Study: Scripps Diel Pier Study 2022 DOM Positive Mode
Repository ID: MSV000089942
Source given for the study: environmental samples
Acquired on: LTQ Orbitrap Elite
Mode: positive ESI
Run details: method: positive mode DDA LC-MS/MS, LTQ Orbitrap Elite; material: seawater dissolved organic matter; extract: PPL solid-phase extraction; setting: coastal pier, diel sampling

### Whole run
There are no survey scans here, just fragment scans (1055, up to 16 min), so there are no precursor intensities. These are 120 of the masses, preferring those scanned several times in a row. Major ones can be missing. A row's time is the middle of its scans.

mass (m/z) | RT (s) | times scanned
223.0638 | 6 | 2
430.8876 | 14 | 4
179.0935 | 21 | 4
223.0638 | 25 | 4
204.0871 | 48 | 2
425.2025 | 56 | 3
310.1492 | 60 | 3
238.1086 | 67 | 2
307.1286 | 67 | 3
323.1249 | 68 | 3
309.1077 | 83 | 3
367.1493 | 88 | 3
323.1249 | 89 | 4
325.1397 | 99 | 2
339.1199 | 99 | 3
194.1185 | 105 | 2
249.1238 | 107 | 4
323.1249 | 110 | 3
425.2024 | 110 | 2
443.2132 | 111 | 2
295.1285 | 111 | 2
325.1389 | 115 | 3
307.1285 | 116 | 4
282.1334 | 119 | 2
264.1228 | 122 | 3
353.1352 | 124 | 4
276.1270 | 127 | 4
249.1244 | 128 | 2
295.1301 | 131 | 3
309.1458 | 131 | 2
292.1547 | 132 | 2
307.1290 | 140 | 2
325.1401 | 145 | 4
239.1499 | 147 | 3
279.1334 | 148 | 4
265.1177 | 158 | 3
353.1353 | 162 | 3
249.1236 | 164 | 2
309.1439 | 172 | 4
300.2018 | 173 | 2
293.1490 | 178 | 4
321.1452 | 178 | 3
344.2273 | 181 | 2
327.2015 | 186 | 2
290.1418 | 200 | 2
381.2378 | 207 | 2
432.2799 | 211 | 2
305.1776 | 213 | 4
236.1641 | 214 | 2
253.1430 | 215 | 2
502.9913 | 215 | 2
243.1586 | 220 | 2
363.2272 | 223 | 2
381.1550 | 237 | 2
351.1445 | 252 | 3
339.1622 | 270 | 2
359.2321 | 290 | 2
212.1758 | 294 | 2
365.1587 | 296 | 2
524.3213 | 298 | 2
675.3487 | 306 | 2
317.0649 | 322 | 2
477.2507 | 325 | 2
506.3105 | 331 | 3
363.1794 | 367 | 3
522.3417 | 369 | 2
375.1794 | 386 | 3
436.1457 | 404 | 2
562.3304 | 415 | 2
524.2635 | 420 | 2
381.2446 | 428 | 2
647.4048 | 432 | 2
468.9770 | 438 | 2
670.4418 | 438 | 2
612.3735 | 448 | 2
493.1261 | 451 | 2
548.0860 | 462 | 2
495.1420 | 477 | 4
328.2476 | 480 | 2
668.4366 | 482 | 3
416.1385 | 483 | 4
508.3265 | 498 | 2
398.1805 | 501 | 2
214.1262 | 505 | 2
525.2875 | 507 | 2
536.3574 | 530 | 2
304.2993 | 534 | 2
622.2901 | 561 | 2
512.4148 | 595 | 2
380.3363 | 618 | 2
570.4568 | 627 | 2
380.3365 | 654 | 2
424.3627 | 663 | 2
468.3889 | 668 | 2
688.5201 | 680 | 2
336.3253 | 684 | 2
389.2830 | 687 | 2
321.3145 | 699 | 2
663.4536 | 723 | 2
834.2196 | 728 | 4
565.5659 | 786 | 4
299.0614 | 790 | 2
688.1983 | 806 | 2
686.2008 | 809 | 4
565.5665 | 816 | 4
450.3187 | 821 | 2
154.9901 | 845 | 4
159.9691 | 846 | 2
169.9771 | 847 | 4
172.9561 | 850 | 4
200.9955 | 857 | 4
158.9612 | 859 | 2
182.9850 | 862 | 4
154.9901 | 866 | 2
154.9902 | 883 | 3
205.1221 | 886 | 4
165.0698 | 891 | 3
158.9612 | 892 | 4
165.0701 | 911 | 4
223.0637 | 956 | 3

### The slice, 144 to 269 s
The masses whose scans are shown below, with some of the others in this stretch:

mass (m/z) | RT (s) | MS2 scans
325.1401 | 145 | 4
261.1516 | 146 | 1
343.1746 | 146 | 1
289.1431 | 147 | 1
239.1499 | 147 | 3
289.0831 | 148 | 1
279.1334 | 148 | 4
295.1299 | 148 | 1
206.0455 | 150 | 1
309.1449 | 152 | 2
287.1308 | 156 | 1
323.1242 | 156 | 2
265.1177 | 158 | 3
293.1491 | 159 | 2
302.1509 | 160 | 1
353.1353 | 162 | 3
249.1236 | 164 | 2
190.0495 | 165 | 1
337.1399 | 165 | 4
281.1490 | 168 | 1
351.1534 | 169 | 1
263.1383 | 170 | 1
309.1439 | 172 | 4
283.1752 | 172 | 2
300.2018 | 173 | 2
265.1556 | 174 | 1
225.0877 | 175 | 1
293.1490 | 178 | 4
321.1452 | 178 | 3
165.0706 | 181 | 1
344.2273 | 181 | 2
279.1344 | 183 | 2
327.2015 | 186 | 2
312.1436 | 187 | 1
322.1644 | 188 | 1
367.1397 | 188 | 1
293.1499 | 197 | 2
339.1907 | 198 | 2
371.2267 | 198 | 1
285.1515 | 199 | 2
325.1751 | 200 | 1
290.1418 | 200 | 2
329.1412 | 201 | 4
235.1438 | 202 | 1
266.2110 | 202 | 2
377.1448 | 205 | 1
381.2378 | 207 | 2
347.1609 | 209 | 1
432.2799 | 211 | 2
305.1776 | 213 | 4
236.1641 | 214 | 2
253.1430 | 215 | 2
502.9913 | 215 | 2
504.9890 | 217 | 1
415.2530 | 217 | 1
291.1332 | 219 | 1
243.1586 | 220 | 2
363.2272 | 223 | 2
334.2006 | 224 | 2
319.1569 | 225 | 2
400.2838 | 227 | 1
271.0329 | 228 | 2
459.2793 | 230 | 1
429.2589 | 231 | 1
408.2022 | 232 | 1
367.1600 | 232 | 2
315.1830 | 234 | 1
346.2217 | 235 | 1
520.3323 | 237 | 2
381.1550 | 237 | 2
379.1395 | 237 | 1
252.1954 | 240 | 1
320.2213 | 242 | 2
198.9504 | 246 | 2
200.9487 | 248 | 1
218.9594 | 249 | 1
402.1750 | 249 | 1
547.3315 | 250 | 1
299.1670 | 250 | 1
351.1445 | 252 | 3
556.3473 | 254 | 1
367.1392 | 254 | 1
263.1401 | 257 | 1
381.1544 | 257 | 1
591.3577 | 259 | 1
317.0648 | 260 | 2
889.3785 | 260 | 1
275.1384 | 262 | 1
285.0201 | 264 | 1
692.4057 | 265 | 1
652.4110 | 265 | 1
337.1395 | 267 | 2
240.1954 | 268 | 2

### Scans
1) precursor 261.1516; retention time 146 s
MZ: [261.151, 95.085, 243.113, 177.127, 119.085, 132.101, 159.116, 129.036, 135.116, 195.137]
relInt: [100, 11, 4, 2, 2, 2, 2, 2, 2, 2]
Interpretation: Low-mass fragments fit 132.101 C6H14NO2+, 95.085 C7H11+.

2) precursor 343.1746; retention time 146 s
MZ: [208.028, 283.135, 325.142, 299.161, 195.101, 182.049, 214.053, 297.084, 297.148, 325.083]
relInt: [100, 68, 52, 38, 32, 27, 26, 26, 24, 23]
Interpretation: Reads as metal adduct ion. Confidence 0.53.

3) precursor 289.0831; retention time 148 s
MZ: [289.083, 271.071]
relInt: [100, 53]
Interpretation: Formula candidates: C9H18N2NaO5S+ 0.08.

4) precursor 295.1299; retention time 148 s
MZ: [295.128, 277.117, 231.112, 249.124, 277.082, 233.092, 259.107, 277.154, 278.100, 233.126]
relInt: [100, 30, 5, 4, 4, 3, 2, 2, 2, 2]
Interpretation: Precursor loses CH2O2 to 249.124, CH2O2 + H2O to 231.112.

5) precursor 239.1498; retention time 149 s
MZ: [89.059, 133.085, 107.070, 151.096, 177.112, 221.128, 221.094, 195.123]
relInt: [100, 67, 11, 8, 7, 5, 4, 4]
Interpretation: Low-mass fragments fit 151.096 C6H15O4+, 133.085 C6H13O3+, 107.070 C4H11O3+, 89.059 C4H9O2+. Possible markers: 133.085 (polyethylene glycol unit), 89.059 (polyethylene glycol unit).

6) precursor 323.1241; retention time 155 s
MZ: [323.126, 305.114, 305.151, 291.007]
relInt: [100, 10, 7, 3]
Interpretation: Ion formula probably C15H19N2O6+. This scan alone may not settle the call.

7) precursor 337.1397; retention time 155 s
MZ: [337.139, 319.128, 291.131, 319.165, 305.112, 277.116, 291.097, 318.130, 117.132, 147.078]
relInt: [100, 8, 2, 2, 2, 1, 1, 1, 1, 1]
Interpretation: Reads as metal adduct ion. Confidence 0.51.

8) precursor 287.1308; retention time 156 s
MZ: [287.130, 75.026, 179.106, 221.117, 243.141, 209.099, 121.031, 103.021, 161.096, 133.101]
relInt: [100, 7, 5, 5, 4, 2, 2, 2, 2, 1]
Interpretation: Formula candidates: C14H23O4S+ 0.89. The first would be C14H22O4S as [M+H]+. Assuming C14H23O4S+: fragment formulas: 243.141 C13H23O2S+, 221.117 C13H17O3+, 209.099 C12H17OS+, 179.106 C11H15O2+, 161.096 C11H13O+, 133.101 C10H13+, 121.031 C4H9O2S+, 103.021 C4H7OS+, 75.026 C3H7S+. Precursor loses CO2 to 243.141.

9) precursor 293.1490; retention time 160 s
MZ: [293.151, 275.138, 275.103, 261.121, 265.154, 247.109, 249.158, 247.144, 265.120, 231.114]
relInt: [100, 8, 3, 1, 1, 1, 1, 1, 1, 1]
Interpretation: Precursor loses H2O to 275.138, CO to 265.154, CH4O to 261.121, CO2 to 249.158.

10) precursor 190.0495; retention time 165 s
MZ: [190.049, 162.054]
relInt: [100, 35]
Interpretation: Tentatively Kynurenic acid, O=C(O)c1cc(=O)c2ccccc2[nH]1 (C10H7NO3, [M+H]+). Confidence 0.61.
Structure candidates for C10H7NO3 [M+H]+, most likely first: Kynurenic acid, O=C(O)c1cc(=O)c2ccccc2[nH]1 61%; 8-hydroxy-2-quinolinecarboxylic acid, O=C(O)c1ccc2cccc(O)c2n1 5%; other 34%
Annotated peaks: 190.049: C10H8NO3+ (precursor); 162.054: C9H8NO2+

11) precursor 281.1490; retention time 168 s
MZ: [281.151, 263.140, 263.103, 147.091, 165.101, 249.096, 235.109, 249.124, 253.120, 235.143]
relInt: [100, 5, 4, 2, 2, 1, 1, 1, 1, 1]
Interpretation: Precursor loses CH2O2 to 235.143. Low-mass fragments fit 165.101 C9H13N2O+, 147.091 C9H11N2+.

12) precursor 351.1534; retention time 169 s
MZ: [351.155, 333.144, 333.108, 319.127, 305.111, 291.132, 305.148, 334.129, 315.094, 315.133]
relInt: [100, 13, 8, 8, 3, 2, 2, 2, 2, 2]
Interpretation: Ion formula probably C17H23N2O6+.

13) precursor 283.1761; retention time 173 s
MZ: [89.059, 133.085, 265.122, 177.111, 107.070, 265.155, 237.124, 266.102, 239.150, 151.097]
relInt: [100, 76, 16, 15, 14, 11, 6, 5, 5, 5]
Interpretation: Formula candidates: C13H23N4O3+ 0.26. Low-mass fragments fit 133.085 C6H13O3+, 107.070 C4H11O3+, 89.059 C4H9O2+. Possible markers: 133.085 (polyethylene glycol unit), 89.059 (polyethylene glycol unit).

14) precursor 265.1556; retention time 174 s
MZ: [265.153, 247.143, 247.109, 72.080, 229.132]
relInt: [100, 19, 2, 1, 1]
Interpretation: Precursor loses H2O to 247.143. Low-mass fragments fit 72.080 C4H10N+.

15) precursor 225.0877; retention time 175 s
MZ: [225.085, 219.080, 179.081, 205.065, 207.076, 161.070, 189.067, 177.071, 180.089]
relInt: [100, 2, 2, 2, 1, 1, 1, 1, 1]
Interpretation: Ion formula probably C10H13N2O4+.

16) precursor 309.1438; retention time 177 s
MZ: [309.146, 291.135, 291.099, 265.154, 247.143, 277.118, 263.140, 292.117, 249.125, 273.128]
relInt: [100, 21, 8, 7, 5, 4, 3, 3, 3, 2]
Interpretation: Precursor loses NH3 to 292.117, CH4O to 277.118, CO2 to 265.154.

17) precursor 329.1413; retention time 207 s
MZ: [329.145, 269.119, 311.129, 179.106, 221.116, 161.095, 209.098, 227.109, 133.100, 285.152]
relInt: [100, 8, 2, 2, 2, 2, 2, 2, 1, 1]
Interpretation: Formula candidates: C16H25O5S+ 0.90. The first would be C16H24O5S as [M+H]+. Assuming C16H25O5S+: assigned ions: 311.129 C16H23O4S+, 269.119 C14H21O3S+, 227.109 C12H19O2S+, 221.116 C13H17O3+, 209.098 C12H17OS+, 179.106 C11H15O2+, 161.095 C11H13O+, 133.100 C10H13+. Precursor loses H2O to 311.129, CO2 to 285.152, C2H4O2 to 269.119.

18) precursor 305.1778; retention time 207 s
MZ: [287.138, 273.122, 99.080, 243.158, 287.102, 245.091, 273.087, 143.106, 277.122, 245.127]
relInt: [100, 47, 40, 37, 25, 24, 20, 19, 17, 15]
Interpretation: Low-mass fragments fit 143.106 C8H15O2+, 99.080 C6H11O+.

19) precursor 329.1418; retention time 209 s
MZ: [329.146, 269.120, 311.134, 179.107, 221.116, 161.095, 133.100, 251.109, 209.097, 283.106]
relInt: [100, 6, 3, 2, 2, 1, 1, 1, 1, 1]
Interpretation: Precursor loses C2H4O2 to 269.120. Low-mass fragments fit 161.095 C11H13O+, 133.100 C10H13+.

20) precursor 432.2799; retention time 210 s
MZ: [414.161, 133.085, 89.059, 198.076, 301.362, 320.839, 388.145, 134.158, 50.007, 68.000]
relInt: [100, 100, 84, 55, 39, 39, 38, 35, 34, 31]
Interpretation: The ion is C18H42NO10+. This scan alone may not settle the call.

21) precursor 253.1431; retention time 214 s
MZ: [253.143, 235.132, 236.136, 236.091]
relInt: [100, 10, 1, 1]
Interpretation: Likely formula C14H20O4 ([M+H]+, ion C14H21O4+). Confidence 0.85.
Annotated peaks: 253.143: C14H21O4+ (precursor); 235.132: C14H19O3+

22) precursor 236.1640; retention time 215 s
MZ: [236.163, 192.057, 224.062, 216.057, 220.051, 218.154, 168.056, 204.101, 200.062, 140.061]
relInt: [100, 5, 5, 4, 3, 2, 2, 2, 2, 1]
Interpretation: The ion is C14H22NO2+. This scan alone may not settle the call.

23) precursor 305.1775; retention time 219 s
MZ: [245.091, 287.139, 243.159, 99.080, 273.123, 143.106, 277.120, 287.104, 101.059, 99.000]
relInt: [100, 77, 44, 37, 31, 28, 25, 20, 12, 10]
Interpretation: Low-mass fragments fit 143.106 C8H15O2+, 101.059 C5H9O2+, 99.080 C6H11O+.

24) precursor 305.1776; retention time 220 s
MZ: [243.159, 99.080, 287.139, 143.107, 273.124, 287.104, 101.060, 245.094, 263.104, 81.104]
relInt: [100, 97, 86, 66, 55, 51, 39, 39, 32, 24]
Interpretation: Low-mass fragments fit 101.060 C5H9O2+, 99.080 C6H11O+.

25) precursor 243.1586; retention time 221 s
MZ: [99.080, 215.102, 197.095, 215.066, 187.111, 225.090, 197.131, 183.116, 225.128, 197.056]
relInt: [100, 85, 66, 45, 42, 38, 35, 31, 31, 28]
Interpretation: Ion formula probably C13H23O4+. This scan alone may not settle the call.

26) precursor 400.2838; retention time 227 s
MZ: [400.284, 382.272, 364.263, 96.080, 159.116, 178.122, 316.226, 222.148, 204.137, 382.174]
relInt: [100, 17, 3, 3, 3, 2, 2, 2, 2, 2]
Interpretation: The ion is C25H38NO3+. Confidence 1.00.
Annotated peaks: 400.284: C25H38NO3+ (precursor); 382.272: C25H36NO2+; 364.263: C25H34NO+; 316.226: C20H30NO2+; 222.148: C13H20NO2+; 204.137: C13H18NO+; 178.122: C11H16NO+; 159.116: C12H15+; 96.080: C6H10N+

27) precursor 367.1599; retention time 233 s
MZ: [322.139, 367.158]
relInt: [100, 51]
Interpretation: Ion formula probably C16H23N4O6+. Confidence 0.76.
Annotated peaks: 367.158: C16H23N4O6+ (precursor); 322.139: C15H20N3O5+

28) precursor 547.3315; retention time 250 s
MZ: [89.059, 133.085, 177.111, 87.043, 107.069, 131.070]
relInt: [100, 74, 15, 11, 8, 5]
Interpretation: Likely dodecaethylene glycol, OCCOCCOCCOCCOCCOCCOCCOCCOCCOCCOCCOCCO (C24H50O13, [M+H]+). Confidence 0.83. Likely class: Organooxygen compounds.
Structure candidates for C24H50O13 [M+H]+, most likely first: dodecaethylene glycol, OCCOCCOCCOCCOCCOCCOCCOCCOCCOCCOCCOCCO 83%; other 17%
Annotated peaks: 177.111: C8H17O4+ (*CCOCCOCCOCCO); 133.085: C6H13O3+ (*CCOCCOCCO); 131.070: C6H11O3+; 107.069: C4H11O3+ (*OCCOCCO); 89.059: C4H9O2+ (*CCOCCO); 87.043: C4H7O2+

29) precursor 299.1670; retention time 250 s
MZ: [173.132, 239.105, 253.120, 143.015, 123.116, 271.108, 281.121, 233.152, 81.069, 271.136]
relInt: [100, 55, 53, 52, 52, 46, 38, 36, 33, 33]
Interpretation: Precursor loses C2H4 to 271.136. Low-mass fragments fit 123.116 C9H15+, 81.069 C6H9+.

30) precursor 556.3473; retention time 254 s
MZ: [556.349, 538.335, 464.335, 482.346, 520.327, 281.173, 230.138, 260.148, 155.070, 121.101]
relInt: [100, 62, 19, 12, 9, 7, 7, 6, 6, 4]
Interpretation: Precursor loses H2O to 538.335, C2H2O3 to 482.346. Low-mass fragments fit 155.070 C8H11O3+, 121.101 C9H13+.

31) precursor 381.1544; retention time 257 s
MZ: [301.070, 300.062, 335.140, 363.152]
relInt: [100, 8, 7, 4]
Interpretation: Formula candidates: C19H25O8+ 0.14.

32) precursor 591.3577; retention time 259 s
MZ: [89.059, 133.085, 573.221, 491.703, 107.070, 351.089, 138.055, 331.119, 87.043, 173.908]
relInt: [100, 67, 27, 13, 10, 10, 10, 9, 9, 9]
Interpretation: Likely HO-PEG13-OH, OCCOCCOCCOCCOCCOCCOCCOCCOCCOCCOCCOCCOCCO (C26H54O14, [M+H]+). Confidence 0.77.
Structure candidates for C26H54O14 [M+H]+, most likely first: HO-PEG13-OH, OCCOCCOCCOCCOCCOCCOCCOCCOCCOCCOCCOCCOCCO 77%; other 23%
Annotated peaks: 133.085: C6H13O3+ (*CCOCCOCCO); 107.070: C4H11O3+ (*OCCOCCO); 89.059: C4H9O2+ (*CCOCCO); 87.043: C4H7O2+

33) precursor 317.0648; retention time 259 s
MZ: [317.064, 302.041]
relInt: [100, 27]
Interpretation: The ion is C16H13O7+. Confidence 1.00.
Annotated peaks: 317.064: C16H13O7+ (precursor); 302.041: C15H10O7+•

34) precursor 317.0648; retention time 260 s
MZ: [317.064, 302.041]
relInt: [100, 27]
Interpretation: The ion is C16H13O7+. This scan alone may not settle the call. Confidence 0.98.
Annotated peaks: 317.064: C16H13O7+ (precursor); 302.041: C15H10O7+•

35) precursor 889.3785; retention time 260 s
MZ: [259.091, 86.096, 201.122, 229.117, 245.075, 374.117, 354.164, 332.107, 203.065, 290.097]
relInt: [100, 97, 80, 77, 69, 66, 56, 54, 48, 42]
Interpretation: Low-mass fragments fit 86.096 C5H12N+. Possible markers: 86.096 (leucine or isoleucine immonium).

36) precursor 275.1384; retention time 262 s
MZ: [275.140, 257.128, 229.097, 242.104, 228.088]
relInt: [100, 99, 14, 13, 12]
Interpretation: Formula candidates: C15H19N2O3+ 0.96. The first would be C15H18N2O3 as [M+H]+. Precursor loses H2O to 257.128.

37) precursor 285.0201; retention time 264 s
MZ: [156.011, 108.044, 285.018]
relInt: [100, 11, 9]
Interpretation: Likely Sulfachloropyridazine, Nc1ccc(S(=O)(=O)Nc2ccc(Cl)nn2)cc1 (C10H9ClN4O2S, [M+H]+). Confidence 0.89.
Structure candidates for C10H9ClN4O2S [M+H]+, most likely first: Sulfachloropyridazine, Nc1ccc(S(=O)(=O)Nc2ccc(Cl)nn2)cc1 89%; Sulfaclozine, Nc1ccc(S(=O)(=O)Nc2cncc(Cl)n2)cc1 4%; other 7%
Annotated peaks: 285.018: C10H10ClN4O2S+ (precursor); 156.011: C6H6NO2S+ (*S(=O)(=O)c1ccc(N)cc1); 108.044: C6H6NO+

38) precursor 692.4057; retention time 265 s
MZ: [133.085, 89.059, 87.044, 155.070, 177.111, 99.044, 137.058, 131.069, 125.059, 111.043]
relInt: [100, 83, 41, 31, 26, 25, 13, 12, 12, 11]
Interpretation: Likely formula C30H58O16 ([M+NH4]+, ion C30H62NO16+). Confidence 0.94.
Annotated peaks: 177.111: C8H17O4+; 155.070: C8H11O3+; 137.058: C8H9O2+; 133.085: C6H13O3+; 131.069: C6H11O3+; 125.059: C7H9O2+; 111.043: C6H7O2+; 99.044: C5H7O2+; 89.059: C4H9O2+; 87.044: C4H7O2+

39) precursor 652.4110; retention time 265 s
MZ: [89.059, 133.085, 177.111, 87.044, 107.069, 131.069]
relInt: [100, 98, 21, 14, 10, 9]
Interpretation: Likely HO-PEG14-OH, OCCOCCOCCOCCOCCOCCOCCOCCOCCOCCOCCOCCOCCOCCO (C28H58O15, [M+NH4]+). Confidence 0.84. Likely class: Organooxygen compounds.
Structure candidates for C28H58O15 [M+NH4]+, most likely first: HO-PEG14-OH, OCCOCCOCCOCCOCCOCCOCCOCCOCCOCCOCCOCCOCCOCCO 84%; other 16%
Annotated peaks: 177.111: C8H17O4+ (*CCOCCOCCOCCO); 133.085: C6H13O3+ (*CCOCCOCCO); 131.069: C6H11O3+; 107.069: C4H11O3+ (*OCCOCCO); 89.059: C4H9O2+ (*CCOCCO); 87.044: C4H7O2+

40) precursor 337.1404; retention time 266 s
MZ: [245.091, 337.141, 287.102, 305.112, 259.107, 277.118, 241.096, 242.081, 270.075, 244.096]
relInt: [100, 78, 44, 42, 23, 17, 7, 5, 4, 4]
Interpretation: Precursor loses CH4O to 305.112, C2H4O2 to 277.118.

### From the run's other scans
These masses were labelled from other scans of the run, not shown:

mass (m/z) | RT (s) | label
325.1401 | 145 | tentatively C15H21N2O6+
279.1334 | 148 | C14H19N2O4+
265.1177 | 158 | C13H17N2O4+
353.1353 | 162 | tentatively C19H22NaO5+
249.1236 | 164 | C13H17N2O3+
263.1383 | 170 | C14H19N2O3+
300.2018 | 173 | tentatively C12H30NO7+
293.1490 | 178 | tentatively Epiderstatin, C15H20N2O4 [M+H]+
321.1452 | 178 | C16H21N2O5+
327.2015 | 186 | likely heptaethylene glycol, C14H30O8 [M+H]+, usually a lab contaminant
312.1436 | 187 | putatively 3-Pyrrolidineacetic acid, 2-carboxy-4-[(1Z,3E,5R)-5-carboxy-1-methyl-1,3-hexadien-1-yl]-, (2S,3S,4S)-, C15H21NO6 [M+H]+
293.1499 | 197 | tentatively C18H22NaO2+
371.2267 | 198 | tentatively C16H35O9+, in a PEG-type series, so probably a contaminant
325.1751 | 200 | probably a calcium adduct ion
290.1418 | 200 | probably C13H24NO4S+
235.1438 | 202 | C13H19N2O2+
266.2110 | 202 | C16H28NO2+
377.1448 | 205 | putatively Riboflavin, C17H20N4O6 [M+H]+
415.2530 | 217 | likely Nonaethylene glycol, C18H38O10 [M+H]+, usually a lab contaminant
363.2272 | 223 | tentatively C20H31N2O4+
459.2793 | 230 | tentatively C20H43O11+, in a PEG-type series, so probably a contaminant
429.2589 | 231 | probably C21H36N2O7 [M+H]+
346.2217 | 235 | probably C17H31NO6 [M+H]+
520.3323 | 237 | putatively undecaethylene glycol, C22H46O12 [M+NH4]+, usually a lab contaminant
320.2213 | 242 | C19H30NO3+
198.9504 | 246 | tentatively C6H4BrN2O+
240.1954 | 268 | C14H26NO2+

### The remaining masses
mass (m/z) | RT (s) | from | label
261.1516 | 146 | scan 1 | no label
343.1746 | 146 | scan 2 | probably a metal adduct ion
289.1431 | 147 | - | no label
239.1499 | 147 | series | likely a PEG-type polymer or detergent, in a series with steps of C2H4O
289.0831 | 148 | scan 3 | no label
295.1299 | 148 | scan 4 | no label
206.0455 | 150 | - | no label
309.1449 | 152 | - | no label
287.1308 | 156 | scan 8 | no label
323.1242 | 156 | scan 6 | tentatively C15H19N2O6+
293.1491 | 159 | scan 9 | no label
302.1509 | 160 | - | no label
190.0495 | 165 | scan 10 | tentatively Kynurenic acid, C10H7NO3 [M+H]+
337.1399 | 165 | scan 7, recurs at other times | probably a metal adduct ion (perhaps background, or a peak's tail)
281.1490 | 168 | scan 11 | no label
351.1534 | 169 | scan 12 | tentatively C17H23N2O6+
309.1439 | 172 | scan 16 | no label
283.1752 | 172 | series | likely a PEG-type polymer or detergent, in a series with steps of C2H4O
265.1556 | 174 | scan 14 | no label
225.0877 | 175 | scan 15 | tentatively C10H13N2O4+
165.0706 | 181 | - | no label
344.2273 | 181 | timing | probably [M+NH4]+ of the molecule that gives 327.2015 (likely heptaethylene glycol), usually a lab contaminant
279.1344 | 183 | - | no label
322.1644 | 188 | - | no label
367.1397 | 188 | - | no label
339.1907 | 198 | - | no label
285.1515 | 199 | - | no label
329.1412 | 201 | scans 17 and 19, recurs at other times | no label (perhaps background, or a peak's tail)
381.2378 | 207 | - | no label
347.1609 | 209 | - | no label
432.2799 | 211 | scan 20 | probably C18H42NO10+
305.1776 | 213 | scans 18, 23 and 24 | no label
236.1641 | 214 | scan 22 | probably C14H22NO2+
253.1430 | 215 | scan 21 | probably C14H20O4 [M+H]+
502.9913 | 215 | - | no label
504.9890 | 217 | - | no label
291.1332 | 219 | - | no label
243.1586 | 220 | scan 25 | tentatively C13H23O4+
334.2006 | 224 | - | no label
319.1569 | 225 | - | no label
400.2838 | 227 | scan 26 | C25H38NO3+
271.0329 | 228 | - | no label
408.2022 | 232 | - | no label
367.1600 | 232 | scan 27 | tentatively C16H23N4O6+
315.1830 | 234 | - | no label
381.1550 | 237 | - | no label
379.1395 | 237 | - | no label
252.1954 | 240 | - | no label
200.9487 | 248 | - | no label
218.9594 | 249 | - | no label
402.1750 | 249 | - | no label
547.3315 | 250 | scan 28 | likely dodecaethylene glycol, C24H50O13 [M+H]+, usually a lab contaminant
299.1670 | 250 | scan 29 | no label
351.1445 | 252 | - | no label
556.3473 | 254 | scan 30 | no label
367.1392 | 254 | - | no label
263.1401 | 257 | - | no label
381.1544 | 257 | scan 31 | no label
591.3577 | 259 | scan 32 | likely HO-PEG13-OH, C26H54O14 [M+H]+, usually a lab contaminant
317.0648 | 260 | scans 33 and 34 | C16H13O7+
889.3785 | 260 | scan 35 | no label
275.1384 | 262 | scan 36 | no label
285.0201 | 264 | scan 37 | likely Sulfachloropyridazine, C10H9ClN4O2S [M+H]+, often an added standard
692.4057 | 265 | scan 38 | probably C30H58O16 [M+NH4]+
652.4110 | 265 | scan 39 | likely HO-PEG14-OH, C28H58O15 [M+NH4]+, usually a lab contaminant
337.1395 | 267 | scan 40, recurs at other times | no label (perhaps background, or a peak's tail)

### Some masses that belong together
- At 186 s, 2 masses probably come from one molecule, likely heptaethylene glycol (C14H30O8), usually a lab contaminant: 327.2015 [M+H]+ and 344.2273 [M+NH4]+.